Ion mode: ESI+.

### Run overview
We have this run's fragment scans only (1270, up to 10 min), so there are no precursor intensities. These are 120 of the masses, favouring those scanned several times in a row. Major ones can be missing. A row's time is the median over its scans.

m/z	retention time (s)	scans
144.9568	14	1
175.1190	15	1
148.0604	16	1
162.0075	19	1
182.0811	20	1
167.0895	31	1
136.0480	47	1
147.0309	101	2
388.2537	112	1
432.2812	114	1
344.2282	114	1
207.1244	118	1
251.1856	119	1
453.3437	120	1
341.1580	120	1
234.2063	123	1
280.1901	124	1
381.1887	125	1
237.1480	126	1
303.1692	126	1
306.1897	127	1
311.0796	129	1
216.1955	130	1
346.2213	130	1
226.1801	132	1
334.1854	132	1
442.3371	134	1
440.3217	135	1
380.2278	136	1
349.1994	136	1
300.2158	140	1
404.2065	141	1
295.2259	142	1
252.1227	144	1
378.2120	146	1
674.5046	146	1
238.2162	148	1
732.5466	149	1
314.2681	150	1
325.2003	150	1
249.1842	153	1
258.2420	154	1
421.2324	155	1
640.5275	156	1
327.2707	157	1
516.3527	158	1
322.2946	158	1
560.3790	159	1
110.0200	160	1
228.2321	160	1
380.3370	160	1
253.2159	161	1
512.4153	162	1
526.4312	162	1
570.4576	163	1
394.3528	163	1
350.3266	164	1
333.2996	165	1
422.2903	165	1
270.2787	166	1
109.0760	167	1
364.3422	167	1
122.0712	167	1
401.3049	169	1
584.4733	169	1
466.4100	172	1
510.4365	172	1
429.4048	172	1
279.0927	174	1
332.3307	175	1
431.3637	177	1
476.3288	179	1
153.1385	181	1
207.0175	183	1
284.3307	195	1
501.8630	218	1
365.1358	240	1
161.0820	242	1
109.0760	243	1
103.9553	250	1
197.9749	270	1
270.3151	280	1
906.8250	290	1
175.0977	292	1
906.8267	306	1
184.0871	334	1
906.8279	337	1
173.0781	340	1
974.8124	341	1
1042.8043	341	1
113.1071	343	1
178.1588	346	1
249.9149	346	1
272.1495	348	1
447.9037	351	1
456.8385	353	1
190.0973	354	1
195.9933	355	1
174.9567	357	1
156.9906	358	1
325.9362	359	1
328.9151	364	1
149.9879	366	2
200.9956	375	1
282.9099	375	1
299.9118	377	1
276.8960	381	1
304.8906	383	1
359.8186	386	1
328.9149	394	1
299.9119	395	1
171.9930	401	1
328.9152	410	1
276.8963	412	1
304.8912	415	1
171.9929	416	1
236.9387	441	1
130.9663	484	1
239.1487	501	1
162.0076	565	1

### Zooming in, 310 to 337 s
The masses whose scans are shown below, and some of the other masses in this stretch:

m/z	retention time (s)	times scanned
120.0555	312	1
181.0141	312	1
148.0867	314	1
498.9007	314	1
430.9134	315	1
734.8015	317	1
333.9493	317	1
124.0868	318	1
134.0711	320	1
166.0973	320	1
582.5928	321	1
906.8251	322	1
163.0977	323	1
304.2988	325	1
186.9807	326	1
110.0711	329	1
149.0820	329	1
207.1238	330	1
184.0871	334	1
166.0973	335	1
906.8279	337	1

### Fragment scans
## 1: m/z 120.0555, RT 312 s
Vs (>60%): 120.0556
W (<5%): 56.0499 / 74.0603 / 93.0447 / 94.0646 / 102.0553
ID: C6H6N3+; most likely C6H5N3 as [M+H]+. No structure assigned.

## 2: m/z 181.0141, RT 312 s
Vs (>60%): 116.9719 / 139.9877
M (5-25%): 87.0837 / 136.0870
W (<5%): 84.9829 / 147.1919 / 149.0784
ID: Likely inorganic or metal-containing ion.

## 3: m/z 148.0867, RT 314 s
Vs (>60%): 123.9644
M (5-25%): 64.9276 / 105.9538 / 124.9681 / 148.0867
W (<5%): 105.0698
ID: Tentative composition C8H10N3+. This spectrum alone may not be enough to confirm it. Much of the strong signal is not assigned to this ion.

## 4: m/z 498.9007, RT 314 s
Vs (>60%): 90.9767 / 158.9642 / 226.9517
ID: Likely salt cluster ion.

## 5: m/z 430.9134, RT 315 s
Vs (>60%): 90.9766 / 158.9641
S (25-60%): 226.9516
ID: Likely salt cluster ion.

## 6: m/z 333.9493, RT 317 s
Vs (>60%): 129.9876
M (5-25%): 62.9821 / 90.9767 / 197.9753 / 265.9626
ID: Likely inorganic or metal-containing ion.

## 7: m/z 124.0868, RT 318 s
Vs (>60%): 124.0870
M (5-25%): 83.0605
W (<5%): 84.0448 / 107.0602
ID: The ion is C6H10N3+.
Peaks:
  83.0605 C4H7N2+ (loss of C2H3N)
  107.0602 C6H7N2+ (loss of NH3)
  124.0870 C6H10N3+ (precursor)

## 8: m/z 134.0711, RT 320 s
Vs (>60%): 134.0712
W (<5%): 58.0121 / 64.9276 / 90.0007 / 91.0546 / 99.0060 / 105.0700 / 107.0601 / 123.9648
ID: The ion is C7H8N3+. A better scan would help confirm this.

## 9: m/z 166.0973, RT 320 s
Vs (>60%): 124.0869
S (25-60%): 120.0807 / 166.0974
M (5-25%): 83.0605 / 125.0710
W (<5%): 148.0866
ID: C8H12N3O+; most likely C8H11N3O as [M+H]+. No structure assigned.
Peaks:
  83.0605 C4H7N2+ (loss of C4H5NO)
  124.0869 C6H10N3+ (loss of C2H2O)
  125.0710 C6H9N2O+ (loss of C2H3N)
  166.0974 C8H12N3O+ (precursor)

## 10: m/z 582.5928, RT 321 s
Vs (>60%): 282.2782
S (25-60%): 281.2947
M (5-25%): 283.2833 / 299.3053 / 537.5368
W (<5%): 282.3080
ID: [M+NH4]+ of C36H72N2O2; a weak lead is N-[2-(hexadecanoylamino)ethyl]octadecanamide, CCCCCCCCCCCCCCCCCC(=O)NCCNC(=O)CCCCCCCCCCCCCCC or something close to it.
Peaks:
  281.2947 C18H37N2+
  282.2782 C18H36NO+
  299.3053 C18H39N2O+
  537.5368 C34H69N2O2+ (loss of C2H7N)

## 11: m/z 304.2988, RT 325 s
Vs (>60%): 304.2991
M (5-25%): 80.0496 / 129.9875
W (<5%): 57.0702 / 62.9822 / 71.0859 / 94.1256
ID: [M]+ of C21H38N: Cetylpyridinium, CCCCCCCCCCCCCCCC[n+]1ccccc1, or an isomer much like it.
Peaks:
  57.0702 C4H9+
  71.0859 C5H11+
  80.0496 C5H6N+
  304.2991 C21H38N+ (precursor)

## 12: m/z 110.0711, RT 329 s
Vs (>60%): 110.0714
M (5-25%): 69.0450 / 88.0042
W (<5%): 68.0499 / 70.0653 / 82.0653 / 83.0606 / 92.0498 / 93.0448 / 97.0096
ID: The ion is C5H8N3+.
Peaks:
  68.0499 C4H6N+ (loss of CH2N2)
  69.0450 C3H5N2+ (loss of C2H3N)
  70.0653 C4H8N+ (loss of CN2)
  83.0606 C4H7N2+ (loss of HCN)
  93.0448 C5H5N2+ (loss of NH3)
  110.0714 C5H8N3+ (precursor)

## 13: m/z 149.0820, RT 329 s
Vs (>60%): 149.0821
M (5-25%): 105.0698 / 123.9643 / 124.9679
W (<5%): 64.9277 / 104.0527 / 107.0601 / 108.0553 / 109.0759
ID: Tentative composition C7H9N4+. This spectrum alone may not be enough to confirm it.

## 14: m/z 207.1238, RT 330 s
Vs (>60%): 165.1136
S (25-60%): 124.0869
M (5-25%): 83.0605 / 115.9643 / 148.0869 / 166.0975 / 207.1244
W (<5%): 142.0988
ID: The ion is C10H15N4O+.
Peaks:
  83.0605 C4H7N2+ (loss of C6H8N2O)
  124.0869 C6H10N3+ (loss of C4H5NO)
  148.0869 C8H10N3+ (loss of C2H5NO)
  165.1136 C8H13N4+ (loss of C2H2O)
  166.0975 C8H12N3O+ (loss of C2H3N)
  207.1244 C10H15N4O+ (precursor)

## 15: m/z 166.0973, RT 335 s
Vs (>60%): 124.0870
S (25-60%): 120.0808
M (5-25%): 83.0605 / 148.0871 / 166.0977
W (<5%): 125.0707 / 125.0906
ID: C8H12N3O+; most likely C8H11N3O as [M+H]+. No structure assigned.
Peaks:
  83.0605 C4H7N2+ (loss of C4H5NO)
  124.0870 C6H10N3+ (loss of C2H2O)
  148.0871 C8H10N3+ (loss of H2O)
  166.0977 C8H12N3O+ (precursor)

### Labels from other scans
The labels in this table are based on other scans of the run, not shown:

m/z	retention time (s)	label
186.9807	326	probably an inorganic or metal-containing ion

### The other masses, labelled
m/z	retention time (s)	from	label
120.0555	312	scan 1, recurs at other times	probably C6H5N3 [M+H]+ (perhaps background, or a peak's tail)
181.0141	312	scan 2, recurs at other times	probably an inorganic or metal-containing ion (perhaps background, or a peak's tail)
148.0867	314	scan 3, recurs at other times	tentatively C8H10N3+ (the spectrum may be mixed) (perhaps background, or a peak's tail)
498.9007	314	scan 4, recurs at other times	probably a salt cluster ion (perhaps background, or a peak's tail)
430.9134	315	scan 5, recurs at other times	probably a salt cluster ion (perhaps background, or a peak's tail)
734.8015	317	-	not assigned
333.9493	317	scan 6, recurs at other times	probably an inorganic or metal-containing ion (perhaps background, or a peak's tail)
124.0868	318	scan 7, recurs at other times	C6H10N3+ (perhaps background, or a peak's tail)
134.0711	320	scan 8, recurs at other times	probably C7H8N3+ (perhaps background, or a peak's tail)
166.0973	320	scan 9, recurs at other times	probably C8H11N3O [M+H]+ (perhaps background, or a peak's tail)
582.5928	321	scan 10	tentatively N-[2-(hexadecanoylamino)ethyl]octadecanamide or an isomer, C36H72N2O2 [M+NH4]+, usually a lab contaminant
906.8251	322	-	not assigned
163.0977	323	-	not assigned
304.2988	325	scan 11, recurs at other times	Cetylpyridinium or an isomer, C21H38N [M]+, usually a lab contaminant (perhaps background, or a peak's tail)
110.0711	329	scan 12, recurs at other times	C5H8N3+ (perhaps background, or a peak's tail)
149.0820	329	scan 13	tentatively C7H9N4+
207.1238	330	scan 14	C10H15N4O+
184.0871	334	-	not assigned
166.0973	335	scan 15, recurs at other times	probably C8H11N3O [M+H]+ (perhaps background, or a peak's tail)
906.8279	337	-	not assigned